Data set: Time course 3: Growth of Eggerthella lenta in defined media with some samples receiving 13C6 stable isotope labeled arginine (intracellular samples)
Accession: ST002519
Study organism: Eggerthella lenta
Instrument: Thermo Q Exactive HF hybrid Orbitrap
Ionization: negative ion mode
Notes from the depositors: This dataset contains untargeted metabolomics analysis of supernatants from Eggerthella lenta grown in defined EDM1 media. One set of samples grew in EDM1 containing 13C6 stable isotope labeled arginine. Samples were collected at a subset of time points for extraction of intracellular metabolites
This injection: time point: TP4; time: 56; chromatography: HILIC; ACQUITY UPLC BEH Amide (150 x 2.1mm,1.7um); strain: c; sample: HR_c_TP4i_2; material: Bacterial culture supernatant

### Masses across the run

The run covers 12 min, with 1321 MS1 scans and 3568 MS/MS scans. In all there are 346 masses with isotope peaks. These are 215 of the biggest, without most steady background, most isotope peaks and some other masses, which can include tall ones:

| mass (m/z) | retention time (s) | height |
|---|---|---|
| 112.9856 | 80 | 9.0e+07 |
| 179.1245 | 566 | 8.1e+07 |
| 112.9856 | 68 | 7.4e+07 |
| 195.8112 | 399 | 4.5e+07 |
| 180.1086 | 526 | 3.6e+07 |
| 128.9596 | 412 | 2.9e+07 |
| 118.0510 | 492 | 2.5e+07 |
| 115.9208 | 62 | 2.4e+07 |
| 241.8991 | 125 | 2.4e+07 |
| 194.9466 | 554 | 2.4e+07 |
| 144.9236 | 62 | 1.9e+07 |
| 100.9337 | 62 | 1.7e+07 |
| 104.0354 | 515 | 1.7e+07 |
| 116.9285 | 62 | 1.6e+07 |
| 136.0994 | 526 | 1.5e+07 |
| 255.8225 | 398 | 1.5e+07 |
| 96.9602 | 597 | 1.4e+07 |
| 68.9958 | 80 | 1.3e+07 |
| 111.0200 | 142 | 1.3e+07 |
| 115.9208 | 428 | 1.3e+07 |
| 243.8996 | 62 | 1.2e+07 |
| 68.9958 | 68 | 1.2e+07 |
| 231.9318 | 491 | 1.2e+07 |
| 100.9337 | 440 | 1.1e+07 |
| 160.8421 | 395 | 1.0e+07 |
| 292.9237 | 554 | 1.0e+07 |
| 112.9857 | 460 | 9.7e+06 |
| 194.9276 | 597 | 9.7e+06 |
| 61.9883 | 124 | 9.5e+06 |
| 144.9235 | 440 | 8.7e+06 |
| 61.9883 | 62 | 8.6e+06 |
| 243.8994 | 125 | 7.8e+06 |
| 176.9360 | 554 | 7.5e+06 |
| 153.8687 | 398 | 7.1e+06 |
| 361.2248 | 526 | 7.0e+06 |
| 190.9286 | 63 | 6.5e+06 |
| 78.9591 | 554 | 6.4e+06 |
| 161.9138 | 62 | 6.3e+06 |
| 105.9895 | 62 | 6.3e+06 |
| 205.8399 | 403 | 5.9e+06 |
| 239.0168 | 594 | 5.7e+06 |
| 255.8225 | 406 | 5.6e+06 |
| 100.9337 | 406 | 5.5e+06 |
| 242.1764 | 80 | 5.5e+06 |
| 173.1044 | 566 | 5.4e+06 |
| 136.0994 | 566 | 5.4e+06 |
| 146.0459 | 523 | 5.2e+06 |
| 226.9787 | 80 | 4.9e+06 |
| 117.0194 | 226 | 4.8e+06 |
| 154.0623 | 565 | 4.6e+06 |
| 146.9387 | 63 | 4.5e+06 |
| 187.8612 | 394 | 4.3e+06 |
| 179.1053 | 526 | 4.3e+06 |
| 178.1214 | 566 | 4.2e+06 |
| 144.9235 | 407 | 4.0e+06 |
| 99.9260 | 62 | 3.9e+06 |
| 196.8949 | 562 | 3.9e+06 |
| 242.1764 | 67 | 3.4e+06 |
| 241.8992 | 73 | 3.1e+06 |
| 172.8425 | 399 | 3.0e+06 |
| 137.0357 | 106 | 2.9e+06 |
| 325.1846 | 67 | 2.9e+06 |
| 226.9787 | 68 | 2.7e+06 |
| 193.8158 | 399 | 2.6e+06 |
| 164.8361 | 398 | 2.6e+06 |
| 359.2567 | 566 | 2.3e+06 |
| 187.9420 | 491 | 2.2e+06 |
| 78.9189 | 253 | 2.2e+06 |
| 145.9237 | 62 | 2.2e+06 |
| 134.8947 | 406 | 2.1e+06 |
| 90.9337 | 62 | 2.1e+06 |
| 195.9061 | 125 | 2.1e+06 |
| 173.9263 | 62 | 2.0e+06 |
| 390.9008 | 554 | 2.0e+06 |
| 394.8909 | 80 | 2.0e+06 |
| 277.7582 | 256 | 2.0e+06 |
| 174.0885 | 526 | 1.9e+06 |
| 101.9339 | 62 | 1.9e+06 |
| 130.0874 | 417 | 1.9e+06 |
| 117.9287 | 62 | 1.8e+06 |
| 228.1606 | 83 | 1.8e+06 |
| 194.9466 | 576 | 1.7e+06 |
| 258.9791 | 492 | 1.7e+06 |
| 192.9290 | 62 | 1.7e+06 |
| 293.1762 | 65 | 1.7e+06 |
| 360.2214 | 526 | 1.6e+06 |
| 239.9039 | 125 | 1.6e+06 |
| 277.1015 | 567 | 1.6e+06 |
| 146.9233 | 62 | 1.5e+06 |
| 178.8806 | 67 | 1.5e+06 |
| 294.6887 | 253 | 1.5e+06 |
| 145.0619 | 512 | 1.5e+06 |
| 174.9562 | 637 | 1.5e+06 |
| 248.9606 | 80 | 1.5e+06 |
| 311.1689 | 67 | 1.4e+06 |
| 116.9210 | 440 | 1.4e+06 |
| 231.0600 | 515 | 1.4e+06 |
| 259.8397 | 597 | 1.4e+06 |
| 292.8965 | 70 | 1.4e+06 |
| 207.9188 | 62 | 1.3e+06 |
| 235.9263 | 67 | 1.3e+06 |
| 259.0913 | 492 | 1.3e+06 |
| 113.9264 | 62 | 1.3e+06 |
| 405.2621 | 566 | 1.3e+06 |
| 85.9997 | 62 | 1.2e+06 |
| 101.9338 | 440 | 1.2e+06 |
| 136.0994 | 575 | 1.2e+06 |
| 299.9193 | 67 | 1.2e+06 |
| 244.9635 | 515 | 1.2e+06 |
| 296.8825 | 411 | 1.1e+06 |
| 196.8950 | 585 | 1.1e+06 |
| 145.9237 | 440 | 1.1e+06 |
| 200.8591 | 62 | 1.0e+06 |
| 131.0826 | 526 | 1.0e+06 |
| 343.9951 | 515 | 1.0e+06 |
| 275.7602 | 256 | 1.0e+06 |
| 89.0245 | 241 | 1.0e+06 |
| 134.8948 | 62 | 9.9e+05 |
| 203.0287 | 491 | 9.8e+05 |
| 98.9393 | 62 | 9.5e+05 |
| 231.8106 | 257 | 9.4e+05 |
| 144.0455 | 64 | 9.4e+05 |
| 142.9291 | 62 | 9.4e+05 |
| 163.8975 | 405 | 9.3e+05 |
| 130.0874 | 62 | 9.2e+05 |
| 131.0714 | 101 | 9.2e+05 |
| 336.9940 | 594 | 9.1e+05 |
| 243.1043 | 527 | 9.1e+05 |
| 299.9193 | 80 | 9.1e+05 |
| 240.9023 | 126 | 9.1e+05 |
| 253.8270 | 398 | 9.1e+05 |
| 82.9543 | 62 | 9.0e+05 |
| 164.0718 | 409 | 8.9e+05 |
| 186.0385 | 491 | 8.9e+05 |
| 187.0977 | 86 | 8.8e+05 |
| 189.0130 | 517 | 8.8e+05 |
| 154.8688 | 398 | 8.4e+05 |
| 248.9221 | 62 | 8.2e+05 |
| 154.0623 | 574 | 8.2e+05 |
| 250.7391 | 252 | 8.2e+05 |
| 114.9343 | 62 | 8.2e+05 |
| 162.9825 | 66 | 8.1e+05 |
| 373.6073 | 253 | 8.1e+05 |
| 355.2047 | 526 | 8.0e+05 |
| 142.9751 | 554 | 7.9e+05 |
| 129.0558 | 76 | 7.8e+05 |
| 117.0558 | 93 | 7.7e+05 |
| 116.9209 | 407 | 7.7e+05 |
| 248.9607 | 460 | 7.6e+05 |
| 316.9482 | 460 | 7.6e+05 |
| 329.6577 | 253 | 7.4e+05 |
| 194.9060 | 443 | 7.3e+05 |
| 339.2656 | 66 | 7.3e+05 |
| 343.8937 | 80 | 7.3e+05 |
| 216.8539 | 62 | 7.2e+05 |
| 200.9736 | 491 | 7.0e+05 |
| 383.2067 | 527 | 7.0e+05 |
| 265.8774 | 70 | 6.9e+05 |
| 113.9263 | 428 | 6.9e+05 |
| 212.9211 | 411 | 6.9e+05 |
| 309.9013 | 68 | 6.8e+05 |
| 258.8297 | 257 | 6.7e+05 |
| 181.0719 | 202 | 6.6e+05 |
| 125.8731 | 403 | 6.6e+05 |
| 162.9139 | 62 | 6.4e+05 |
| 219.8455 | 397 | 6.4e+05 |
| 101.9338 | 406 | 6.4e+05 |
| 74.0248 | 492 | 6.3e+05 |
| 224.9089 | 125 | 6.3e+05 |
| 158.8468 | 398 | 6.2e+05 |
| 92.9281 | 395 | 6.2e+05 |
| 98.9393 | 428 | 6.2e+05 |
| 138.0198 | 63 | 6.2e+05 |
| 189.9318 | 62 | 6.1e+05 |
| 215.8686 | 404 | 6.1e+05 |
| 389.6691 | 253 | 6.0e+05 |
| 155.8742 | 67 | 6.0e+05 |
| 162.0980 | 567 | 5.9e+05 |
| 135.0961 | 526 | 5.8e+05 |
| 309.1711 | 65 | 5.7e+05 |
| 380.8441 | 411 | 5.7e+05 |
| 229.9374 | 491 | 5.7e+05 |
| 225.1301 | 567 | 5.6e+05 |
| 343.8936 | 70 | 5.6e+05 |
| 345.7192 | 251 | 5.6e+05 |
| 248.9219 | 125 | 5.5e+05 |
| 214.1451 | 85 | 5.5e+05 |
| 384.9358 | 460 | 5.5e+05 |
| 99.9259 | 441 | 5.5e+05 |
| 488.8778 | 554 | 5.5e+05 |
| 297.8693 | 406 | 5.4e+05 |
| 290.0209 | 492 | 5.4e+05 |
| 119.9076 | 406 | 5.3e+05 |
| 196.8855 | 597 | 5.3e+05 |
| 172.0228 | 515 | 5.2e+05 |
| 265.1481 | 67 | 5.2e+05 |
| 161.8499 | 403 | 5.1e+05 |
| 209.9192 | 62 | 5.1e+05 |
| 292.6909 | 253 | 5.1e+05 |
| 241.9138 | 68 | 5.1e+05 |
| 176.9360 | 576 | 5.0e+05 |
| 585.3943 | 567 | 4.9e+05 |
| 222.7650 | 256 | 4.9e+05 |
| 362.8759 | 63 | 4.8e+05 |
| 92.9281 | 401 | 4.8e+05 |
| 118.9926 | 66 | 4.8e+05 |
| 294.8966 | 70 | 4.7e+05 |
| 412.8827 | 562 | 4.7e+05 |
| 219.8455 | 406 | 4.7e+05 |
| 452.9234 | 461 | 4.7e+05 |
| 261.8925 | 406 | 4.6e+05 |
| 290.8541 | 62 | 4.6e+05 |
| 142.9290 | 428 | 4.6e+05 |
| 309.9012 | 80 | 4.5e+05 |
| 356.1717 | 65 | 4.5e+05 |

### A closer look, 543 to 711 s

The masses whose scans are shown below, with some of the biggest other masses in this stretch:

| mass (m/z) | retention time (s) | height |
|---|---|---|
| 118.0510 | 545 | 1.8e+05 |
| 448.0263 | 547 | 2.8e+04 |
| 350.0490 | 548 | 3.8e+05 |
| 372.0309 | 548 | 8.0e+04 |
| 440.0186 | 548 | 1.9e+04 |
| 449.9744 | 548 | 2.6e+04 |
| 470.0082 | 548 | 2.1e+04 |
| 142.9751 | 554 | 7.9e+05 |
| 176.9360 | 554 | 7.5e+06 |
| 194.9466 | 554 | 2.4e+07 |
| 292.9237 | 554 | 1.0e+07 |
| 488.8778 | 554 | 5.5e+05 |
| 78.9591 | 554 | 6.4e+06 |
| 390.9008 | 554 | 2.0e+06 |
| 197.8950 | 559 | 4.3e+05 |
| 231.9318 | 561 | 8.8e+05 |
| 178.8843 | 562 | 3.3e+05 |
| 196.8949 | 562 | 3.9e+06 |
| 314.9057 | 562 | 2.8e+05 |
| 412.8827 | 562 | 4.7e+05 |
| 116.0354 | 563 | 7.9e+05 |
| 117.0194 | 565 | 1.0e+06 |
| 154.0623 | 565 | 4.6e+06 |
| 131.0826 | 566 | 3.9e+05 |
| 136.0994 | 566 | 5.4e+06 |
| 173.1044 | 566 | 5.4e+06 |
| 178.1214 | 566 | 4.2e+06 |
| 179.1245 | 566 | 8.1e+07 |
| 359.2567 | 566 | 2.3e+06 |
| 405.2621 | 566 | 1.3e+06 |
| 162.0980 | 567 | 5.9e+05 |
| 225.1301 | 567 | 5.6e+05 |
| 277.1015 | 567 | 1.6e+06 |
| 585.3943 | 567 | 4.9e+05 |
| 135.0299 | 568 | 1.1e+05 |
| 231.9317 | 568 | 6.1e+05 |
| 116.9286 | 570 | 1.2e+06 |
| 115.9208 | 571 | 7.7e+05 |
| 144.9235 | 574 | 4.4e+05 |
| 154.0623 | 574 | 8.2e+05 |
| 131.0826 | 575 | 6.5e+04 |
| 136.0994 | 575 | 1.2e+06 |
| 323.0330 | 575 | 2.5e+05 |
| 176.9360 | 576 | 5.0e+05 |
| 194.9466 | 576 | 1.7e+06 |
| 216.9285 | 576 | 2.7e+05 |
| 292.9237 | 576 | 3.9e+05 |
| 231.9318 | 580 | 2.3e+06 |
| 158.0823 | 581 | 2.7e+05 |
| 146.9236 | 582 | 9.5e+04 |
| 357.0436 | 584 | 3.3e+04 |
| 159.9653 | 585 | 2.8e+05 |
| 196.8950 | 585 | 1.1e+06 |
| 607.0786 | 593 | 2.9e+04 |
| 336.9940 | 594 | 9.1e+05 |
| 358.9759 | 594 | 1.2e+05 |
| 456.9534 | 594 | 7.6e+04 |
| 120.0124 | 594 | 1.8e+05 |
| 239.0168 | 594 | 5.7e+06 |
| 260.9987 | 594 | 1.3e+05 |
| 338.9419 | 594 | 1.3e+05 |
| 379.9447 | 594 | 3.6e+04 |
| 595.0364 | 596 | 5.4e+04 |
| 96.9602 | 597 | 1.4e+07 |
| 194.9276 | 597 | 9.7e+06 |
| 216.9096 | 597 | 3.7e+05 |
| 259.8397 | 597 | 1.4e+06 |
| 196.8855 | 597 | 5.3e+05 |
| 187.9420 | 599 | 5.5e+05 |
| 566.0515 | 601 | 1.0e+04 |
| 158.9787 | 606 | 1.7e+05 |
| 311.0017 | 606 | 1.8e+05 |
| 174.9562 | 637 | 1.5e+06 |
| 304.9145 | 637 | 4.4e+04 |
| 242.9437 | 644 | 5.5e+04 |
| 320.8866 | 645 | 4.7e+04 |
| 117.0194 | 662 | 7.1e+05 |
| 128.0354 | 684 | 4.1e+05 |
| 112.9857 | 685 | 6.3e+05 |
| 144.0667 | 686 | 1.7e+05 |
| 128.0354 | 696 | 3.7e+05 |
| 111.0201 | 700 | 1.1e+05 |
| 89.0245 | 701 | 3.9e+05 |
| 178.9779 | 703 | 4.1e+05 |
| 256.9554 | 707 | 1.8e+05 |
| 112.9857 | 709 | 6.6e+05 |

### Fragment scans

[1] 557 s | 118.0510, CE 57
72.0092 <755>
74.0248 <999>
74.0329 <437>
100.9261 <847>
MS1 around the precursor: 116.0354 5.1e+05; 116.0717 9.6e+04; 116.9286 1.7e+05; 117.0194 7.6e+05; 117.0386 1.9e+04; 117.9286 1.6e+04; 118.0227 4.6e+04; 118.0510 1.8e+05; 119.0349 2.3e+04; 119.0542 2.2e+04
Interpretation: [M-H]- of C4H9NO3, probably threonine, CC(O)C(N)C(=O)O.
Candidates for C4H9NO3 [M-H]-, with the chance of each:
threonine, CC(O)C(N)C(=O)O: 0.89
2,3-dihydroxybutanamide, CC(O)C(O)C(N)=O: 0.04
other: 0.07
Assigned peaks:
72.0092 C2H2NO2-
74.0248 C2H4NO2- glycinate

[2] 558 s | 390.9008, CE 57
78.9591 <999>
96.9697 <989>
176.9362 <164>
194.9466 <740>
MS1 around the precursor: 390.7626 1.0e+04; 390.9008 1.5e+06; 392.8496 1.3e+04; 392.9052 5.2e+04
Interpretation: Likely inorganic or metal-containing ion.

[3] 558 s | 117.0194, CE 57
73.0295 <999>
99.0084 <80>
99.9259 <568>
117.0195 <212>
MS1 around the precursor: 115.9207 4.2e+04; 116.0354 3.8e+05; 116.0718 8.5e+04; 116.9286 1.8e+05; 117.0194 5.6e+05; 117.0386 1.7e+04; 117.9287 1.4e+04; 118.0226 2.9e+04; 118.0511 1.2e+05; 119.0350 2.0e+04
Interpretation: [M-H]- of C4H6O4, probably Succinic acid, O=C(O)CCC(=O)O.
Candidates for C4H6O4 [M-H]-, with the chance of each:
Succinic acid, O=C(O)CCC(=O)O: 0.75
other: 0.25
Assigned peaks:
73.0295 C3H5O2-
99.0084 C4H3O3-
117.0195 precursor

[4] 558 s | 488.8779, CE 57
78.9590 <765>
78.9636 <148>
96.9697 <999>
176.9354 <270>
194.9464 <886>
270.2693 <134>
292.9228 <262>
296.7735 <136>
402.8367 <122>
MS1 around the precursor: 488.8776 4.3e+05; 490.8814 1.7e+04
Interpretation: Likely inorganic or metal-containing ion.

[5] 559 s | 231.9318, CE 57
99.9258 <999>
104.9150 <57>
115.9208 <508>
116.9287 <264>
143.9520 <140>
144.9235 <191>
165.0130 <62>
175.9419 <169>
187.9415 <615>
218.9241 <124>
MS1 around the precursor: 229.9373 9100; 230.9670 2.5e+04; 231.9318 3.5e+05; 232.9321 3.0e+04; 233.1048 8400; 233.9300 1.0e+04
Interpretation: Likely inorganic or metal-containing ion.

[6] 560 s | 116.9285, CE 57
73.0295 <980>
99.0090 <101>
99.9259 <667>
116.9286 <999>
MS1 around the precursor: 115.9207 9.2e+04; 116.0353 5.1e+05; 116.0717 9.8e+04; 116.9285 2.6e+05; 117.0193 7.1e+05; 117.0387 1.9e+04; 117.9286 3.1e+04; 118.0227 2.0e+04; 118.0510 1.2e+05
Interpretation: No confident match or formula. The spectrum may be mixed.

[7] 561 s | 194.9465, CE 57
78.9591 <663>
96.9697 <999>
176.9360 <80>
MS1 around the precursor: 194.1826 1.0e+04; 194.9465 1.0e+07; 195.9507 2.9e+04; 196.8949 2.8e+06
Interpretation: Likely inorganic or metal-containing ion.

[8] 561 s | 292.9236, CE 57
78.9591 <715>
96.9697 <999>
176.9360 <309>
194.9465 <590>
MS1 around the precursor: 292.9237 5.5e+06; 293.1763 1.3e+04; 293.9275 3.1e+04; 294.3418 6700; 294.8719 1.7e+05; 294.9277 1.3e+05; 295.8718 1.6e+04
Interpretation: Likely inorganic or metal-containing ion.

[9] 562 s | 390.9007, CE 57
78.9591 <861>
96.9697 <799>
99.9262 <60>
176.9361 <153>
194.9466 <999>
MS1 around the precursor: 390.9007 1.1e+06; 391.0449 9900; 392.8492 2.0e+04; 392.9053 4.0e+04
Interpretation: Likely inorganic or metal-containing ion.

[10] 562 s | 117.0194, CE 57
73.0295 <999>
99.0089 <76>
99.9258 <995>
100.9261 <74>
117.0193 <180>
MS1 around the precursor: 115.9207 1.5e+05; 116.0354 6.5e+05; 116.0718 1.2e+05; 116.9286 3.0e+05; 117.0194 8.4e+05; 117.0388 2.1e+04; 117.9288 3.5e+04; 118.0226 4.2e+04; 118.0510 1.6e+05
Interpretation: [M-H]- of C4H6O4, probably Succinic acid, O=C(O)CCC(=O)O.
Candidates for C4H6O4 [M-H]-, with the chance of each:
Succinic acid, O=C(O)CCC(=O)O: 0.75
other: 0.25
Assigned peaks:
73.0295 C3H5O2-
99.0089 C4H3O3-
117.0193 precursor

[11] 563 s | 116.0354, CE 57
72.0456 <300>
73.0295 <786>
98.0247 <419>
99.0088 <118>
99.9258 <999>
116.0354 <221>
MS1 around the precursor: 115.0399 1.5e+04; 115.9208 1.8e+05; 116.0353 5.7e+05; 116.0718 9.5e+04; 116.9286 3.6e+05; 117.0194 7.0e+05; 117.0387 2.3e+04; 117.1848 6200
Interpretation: Ion formula C4H6NO3-; adduct and structure open.
Assigned peaks:
72.0456 C3H6NO-
73.0295 C3H5O2-
98.0247 C4H4NO2-
99.0088 C4H3O3-
116.0354 precursor

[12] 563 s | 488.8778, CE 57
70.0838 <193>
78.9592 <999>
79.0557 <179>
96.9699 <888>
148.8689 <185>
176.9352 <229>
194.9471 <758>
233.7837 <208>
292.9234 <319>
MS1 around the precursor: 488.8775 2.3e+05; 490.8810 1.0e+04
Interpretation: Likely inorganic or metal-containing ion.

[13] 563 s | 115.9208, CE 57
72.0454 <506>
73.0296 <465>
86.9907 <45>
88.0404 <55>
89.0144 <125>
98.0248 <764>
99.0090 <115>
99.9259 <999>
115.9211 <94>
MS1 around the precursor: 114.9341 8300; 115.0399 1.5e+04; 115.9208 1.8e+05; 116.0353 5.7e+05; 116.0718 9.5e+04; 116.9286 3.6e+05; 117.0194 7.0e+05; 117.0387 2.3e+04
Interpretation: No confident match or formula. The spectrum may be mixed.

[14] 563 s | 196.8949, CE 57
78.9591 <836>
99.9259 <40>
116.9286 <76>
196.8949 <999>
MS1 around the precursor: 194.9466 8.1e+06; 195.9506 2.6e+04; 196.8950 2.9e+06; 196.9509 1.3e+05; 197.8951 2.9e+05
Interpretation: Likely inorganic or metal-containing ion.

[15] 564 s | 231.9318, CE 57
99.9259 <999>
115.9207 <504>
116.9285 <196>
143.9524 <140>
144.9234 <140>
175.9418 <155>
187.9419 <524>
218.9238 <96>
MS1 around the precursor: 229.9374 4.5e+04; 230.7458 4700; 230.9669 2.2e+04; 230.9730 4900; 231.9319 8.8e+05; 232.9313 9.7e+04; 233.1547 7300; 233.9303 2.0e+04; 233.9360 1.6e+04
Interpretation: Likely inorganic or metal-containing ion.

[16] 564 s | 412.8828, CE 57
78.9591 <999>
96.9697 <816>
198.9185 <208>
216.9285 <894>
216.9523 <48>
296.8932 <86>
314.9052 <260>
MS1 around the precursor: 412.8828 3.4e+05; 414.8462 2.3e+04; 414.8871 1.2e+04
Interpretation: Likely inorganic or metal-containing ion.

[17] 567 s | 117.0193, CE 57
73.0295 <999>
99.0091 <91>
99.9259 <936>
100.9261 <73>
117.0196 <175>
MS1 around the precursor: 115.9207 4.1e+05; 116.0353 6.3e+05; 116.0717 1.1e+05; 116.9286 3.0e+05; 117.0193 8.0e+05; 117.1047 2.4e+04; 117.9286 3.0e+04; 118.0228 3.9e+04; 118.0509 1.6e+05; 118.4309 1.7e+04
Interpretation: [M-H]- of C4H6O4, probably Succinic acid, O=C(O)CCC(=O)O.
Candidates for C4H6O4 [M-H]-, with the chance of each:
Succinic acid, O=C(O)CCC(=O)O: 0.75
other: 0.25
Assigned peaks:
73.0295 C3H5O2-
99.0091 C4H3O3-
117.0196 precursor

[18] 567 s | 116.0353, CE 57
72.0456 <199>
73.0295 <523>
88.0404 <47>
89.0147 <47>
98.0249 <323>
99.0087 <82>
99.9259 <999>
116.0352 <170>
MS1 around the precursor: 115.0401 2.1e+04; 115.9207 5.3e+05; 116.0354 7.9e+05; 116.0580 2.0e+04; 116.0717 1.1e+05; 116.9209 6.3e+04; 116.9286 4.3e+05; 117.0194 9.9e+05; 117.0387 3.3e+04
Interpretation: Ion formula C4H6NO3-; adduct and structure open.
Assigned peaks:
72.0456 C3H6NO-
73.0295 C3H5O2-
88.0404 C3H6NO2-
98.0249 C4H4NO2-
99.0087 C4H3O3-
116.0352 precursor

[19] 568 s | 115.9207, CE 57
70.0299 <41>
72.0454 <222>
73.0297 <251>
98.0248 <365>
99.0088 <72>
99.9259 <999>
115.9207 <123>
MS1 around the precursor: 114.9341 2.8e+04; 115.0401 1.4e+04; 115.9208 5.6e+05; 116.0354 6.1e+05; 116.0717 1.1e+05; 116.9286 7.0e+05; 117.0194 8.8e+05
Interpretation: Unknown. The spectrum may be mixed.

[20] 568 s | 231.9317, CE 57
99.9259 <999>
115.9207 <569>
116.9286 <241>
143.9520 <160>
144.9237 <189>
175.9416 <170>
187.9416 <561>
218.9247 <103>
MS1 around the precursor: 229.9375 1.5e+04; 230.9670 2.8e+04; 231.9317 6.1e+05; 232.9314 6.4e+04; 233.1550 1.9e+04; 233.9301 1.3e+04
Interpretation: Likely inorganic or metal-containing ion.

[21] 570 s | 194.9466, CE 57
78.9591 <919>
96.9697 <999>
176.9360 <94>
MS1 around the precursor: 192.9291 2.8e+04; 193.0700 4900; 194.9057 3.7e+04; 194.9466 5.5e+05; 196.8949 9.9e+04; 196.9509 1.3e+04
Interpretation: Likely inorganic or metal-containing ion.

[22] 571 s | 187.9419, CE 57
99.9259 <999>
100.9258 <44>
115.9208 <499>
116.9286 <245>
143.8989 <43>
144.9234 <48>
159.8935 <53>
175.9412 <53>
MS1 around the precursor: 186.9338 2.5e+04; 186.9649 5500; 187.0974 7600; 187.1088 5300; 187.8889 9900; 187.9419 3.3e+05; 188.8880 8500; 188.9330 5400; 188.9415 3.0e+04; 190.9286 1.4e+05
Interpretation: Likely inorganic or metal-containing ion.

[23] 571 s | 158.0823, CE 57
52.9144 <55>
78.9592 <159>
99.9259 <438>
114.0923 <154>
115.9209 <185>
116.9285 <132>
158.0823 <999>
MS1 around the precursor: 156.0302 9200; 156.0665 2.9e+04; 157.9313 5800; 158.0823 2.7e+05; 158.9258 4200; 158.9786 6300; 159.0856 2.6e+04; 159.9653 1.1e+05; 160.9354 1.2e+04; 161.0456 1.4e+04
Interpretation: Likely inorganic or metal-containing ion.

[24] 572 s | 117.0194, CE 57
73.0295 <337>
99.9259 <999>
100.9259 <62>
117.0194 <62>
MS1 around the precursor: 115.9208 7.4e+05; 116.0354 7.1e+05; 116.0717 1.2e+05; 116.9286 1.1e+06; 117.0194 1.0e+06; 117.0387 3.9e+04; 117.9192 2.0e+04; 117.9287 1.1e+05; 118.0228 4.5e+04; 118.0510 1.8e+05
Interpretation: [M-H]- of C4H6O4, probably Succinic acid, O=C(O)CCC(=O)O. The spectrum may be mixed.

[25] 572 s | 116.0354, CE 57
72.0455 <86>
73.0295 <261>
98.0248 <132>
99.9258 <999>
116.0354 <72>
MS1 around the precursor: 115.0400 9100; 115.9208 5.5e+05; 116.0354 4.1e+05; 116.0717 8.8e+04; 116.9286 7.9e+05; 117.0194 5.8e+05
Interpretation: Ion formula C4H6NO3-; adduct and structure open. Some main peaks are unassigned, so the spectrum may be mixed. The spectrum may be mixed.

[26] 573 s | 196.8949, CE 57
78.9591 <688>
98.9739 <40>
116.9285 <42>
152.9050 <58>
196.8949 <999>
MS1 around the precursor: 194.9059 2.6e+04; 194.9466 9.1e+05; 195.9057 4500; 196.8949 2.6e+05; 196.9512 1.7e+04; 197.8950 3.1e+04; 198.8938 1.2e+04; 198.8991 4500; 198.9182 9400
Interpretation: Likely inorganic or metal-containing ion.

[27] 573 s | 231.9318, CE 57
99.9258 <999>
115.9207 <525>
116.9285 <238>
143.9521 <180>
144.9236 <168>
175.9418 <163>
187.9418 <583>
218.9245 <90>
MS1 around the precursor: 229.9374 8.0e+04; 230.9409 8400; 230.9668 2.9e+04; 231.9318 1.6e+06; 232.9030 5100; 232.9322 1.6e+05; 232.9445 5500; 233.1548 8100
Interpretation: Likely inorganic or metal-containing ion.

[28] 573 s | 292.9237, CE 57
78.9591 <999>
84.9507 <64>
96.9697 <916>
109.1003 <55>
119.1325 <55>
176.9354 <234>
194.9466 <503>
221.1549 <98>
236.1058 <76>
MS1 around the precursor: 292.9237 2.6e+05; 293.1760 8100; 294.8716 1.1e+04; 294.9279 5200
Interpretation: Likely inorganic or metal-containing ion.

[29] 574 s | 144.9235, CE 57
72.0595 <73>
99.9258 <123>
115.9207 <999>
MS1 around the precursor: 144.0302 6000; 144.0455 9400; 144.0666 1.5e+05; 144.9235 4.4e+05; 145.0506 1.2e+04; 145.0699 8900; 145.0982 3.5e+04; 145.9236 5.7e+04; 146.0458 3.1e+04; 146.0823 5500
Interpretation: Likely inorganic or metal-containing ion. A better scan would help confirm this.

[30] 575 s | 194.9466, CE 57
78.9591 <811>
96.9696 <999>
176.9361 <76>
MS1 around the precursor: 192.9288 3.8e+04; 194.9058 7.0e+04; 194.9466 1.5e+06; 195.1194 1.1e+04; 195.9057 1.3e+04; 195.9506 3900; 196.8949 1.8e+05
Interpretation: Likely inorganic or metal-containing ion.

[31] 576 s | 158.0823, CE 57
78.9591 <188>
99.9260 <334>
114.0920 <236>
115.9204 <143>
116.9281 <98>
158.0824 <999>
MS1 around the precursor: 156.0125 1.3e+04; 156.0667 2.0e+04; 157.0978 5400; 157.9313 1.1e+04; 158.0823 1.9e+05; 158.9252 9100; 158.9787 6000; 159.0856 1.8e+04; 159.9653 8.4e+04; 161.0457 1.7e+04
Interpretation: Likely inorganic or metal-containing ion.

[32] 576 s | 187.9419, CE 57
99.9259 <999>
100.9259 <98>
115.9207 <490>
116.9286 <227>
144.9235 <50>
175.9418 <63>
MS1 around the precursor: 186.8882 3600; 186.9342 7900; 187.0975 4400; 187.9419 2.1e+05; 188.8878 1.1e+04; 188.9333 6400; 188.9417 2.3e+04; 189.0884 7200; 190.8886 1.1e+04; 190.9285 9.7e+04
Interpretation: Likely inorganic or metal-containing ion.

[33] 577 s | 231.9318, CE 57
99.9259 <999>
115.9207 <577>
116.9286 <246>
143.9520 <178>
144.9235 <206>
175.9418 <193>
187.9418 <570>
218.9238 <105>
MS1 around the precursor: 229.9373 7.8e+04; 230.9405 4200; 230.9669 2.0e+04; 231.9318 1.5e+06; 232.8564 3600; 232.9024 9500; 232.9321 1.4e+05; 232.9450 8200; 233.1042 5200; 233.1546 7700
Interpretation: Likely inorganic or metal-containing ion.

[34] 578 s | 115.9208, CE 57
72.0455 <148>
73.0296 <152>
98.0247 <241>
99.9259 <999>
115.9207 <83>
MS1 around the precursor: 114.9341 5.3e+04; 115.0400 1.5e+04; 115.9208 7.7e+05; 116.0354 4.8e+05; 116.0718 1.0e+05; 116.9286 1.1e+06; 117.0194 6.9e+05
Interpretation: Unknown.

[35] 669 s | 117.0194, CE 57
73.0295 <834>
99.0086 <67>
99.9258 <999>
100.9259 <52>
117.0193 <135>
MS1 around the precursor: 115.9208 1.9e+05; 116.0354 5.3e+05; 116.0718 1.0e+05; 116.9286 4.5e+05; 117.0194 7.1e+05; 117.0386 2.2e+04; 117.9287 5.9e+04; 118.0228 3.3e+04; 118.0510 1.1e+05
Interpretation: [M-H]- of C4H6O4, probably Succinic acid, O=C(O)CCC(=O)O.

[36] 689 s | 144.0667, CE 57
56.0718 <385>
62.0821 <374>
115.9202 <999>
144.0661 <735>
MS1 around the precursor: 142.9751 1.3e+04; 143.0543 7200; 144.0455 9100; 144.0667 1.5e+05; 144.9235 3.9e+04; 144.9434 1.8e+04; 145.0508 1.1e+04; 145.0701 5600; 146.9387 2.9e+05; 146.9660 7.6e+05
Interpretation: Ion formula probably C6H10NO3-.

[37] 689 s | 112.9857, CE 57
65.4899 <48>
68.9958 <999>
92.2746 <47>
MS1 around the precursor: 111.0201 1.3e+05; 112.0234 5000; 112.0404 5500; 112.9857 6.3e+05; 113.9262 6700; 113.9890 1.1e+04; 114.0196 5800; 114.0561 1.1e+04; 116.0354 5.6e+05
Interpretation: [M-H]- of C2HF3O2, probably Trifluoroacetic acid, O=C(O)C(F)(F)F. A better scan would help confirm this.
Candidates for C2HF3O2 [M-H]-, with the chance of each:
Trifluoroacetic acid, O=C(O)C(F)(F)F: 0.72
other: 0.28
Assigned peaks:
68.9958 CF3-

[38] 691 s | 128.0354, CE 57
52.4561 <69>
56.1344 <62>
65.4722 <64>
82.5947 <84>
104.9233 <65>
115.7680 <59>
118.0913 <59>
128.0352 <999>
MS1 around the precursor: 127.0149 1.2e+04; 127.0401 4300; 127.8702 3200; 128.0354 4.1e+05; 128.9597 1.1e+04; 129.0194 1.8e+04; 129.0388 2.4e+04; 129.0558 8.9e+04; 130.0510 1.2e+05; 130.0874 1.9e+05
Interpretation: Ion formula C5H6NO3-; adduct and structure open. A better scan would help confirm this.

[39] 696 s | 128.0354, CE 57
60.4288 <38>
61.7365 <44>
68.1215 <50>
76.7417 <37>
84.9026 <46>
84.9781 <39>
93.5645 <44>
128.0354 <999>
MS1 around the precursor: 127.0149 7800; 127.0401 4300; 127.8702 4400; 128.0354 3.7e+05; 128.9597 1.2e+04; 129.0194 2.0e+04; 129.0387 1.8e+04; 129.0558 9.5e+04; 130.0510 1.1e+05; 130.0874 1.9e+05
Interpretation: Ion formula probably C5H6NO3-. A better scan would help confirm this.

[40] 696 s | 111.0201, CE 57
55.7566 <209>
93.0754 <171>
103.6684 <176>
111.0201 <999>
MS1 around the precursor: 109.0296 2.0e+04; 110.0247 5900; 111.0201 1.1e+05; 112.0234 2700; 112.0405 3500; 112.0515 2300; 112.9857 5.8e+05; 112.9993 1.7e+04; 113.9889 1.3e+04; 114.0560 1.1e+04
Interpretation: Ion formula C4H3N2O2-; adduct and structure open. A better scan would help confirm this.

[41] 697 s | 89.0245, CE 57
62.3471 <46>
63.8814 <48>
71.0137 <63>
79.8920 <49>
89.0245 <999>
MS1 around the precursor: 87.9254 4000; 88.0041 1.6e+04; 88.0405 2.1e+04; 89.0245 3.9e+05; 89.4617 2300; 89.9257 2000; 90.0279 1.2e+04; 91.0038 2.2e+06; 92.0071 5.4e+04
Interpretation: C3H5O3-; most likely C3H6O3 as [M-H]-. No structure assigned.

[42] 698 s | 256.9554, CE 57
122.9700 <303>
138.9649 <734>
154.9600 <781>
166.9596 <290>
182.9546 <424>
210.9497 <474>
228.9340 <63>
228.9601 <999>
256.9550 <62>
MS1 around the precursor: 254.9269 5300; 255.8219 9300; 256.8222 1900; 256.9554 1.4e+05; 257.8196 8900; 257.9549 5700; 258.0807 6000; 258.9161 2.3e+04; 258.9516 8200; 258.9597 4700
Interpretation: Likely inorganic or metal-containing ion.

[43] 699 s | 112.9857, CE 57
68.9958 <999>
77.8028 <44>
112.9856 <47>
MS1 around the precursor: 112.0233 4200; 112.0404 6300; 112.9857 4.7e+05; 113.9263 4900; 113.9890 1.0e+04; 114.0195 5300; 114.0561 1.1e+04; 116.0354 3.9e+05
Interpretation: [M-H]- of C2HF3O2; best candidate, uncertain: Trifluoroacetic acid, O=C(O)C(F)(F)F. A better scan would help confirm this.
Candidates for C2HF3O2 [M-H]-, with the chance of each:
Trifluoroacetic acid, O=C(O)C(F)(F)F: 0.64
2,2-difluoro-2-hydroxyacetyl fluoride, O=C(F)C(O)(F)F: 0.06
3,3,4-trifluorodioxetane, FC1OOC1(F)F: 0.03
other: 0.27
Assigned peaks:
68.9958 CF3-
112.9856 precursor

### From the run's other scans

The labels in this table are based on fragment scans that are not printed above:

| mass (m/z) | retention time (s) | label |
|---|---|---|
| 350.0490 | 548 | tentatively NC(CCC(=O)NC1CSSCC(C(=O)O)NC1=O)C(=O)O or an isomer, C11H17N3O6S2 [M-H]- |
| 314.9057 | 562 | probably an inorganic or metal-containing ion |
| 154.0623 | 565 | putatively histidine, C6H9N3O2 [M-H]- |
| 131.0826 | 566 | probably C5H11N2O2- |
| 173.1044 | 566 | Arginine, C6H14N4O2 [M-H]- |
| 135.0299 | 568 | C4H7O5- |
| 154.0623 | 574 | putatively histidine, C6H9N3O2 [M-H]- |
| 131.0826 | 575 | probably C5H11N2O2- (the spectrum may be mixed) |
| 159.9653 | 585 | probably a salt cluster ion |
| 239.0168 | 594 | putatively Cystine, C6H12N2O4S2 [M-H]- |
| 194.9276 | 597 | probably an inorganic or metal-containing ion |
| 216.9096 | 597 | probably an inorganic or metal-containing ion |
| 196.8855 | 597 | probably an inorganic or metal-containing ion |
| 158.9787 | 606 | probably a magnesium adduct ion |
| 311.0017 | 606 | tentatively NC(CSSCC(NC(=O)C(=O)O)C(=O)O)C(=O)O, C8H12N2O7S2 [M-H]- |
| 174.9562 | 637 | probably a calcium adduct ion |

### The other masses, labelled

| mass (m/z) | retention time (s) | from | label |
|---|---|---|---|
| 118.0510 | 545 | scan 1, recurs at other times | likely threonine, C4H9NO3 [M-H]- (perhaps background, or a peak's tail) |
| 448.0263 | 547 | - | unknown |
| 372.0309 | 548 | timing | probably [M+Na-2H]- of the molecule that gives 350.0490 (tentatively NC(CCC(=O)NC1CSSCC(C(=O)O)NC1=O)C(=O)O or an isomer) |
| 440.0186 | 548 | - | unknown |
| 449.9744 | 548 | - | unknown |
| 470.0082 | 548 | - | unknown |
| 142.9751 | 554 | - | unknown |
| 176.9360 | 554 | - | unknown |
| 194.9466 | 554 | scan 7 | probably an inorganic or metal-containing ion |
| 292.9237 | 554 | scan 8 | probably an inorganic or metal-containing ion |
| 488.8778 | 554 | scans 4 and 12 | probably an inorganic or metal-containing ion |
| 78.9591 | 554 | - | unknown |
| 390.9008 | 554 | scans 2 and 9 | probably an inorganic or metal-containing ion |
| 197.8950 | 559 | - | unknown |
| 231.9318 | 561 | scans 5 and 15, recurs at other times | probably an inorganic or metal-containing ion (perhaps background, or a peak's tail) |
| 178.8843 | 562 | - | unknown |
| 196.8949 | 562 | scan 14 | probably an inorganic or metal-containing ion |
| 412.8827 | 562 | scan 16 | probably an inorganic or metal-containing ion |
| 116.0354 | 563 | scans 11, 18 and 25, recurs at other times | C4H6NO3- (perhaps background, or a peak's tail) |
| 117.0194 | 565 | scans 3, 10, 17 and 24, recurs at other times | likely Succinic acid, C4H6O4 [M-H]- (perhaps background, or a peak's tail) |
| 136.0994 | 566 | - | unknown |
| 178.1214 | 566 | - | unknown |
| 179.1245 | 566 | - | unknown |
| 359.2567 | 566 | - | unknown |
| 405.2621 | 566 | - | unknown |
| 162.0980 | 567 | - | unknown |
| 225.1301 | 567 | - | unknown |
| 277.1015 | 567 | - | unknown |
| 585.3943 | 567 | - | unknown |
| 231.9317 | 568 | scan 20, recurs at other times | probably an inorganic or metal-containing ion (perhaps background, or a peak's tail) |
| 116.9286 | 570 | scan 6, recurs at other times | unknown (perhaps background, or a peak's tail) |
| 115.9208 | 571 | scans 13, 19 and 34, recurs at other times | unknown (perhaps background, or a peak's tail) |
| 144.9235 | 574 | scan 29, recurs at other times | probably an inorganic or metal-containing ion (perhaps background, or a peak's tail) |
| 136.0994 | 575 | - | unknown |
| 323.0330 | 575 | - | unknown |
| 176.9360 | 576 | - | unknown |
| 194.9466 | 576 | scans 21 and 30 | probably an inorganic or metal-containing ion |
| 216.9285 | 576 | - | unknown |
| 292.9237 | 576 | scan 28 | probably an inorganic or metal-containing ion |
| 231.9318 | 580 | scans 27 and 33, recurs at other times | probably an inorganic or metal-containing ion (perhaps background, or a peak's tail) |
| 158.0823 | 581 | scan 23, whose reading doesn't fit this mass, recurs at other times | unknown (perhaps background, or a peak's tail) |
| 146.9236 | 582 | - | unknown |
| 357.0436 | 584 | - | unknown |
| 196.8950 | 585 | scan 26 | probably an inorganic or metal-containing ion |
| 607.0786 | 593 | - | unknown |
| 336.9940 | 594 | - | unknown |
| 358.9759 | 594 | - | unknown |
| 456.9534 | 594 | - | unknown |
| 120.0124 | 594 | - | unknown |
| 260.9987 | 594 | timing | probably [M+Na-2H]- of the molecule that gives 239.0168 (putatively Cystine) |
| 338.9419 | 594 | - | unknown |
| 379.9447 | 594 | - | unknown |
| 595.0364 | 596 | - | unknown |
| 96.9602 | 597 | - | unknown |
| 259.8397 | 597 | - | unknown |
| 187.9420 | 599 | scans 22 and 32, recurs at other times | probably an inorganic or metal-containing ion (perhaps background, or a peak's tail) |
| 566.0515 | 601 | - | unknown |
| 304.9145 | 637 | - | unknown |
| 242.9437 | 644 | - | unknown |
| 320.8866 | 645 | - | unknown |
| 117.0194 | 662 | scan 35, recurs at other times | likely Succinic acid, C4H6O4 [M-H]- (perhaps background, or a peak's tail) |
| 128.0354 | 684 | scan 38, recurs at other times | probably C5H6NO3- (perhaps background, or a peak's tail) |
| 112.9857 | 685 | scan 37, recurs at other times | likely Trifluoroacetic acid, C2HF3O2 [M-H]-, usually a lab contaminant (perhaps background, or a peak's tail) |
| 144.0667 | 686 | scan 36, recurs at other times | tentatively C6H10NO3- (perhaps background, or a peak's tail) |
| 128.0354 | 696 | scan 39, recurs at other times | tentatively C5H6NO3- (perhaps background, or a peak's tail) |
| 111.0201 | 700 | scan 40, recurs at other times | probably C4H3N2O2- (perhaps background, or a peak's tail) |
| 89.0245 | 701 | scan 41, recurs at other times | probably C3H6O3 [M-H]- (perhaps background, or a peak's tail) |
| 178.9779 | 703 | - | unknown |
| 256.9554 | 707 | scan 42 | probably an inorganic or metal-containing ion |
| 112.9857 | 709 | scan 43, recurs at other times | tentatively Trifluoroacetic acid, C2HF3O2 [M-H]-, usually a lab contaminant (perhaps background, or a peak's tail) |

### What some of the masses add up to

- At 548 s, 2 masses probably come from one molecule, tentatively NC(CCC(=O)NC1CSSCC(C(=O)O)NC1=O)C(=O)O or an isomer (C11H17N3O6S2): 350.0490 [M-H]- and 372.0309 [M+Na-2H]-.
- At 594 s, 2 masses probably come from one molecule, putatively Cystine (C6H12N2O4S2): 239.0168 [M-H]- and 260.9987 [M+Na-2H]-.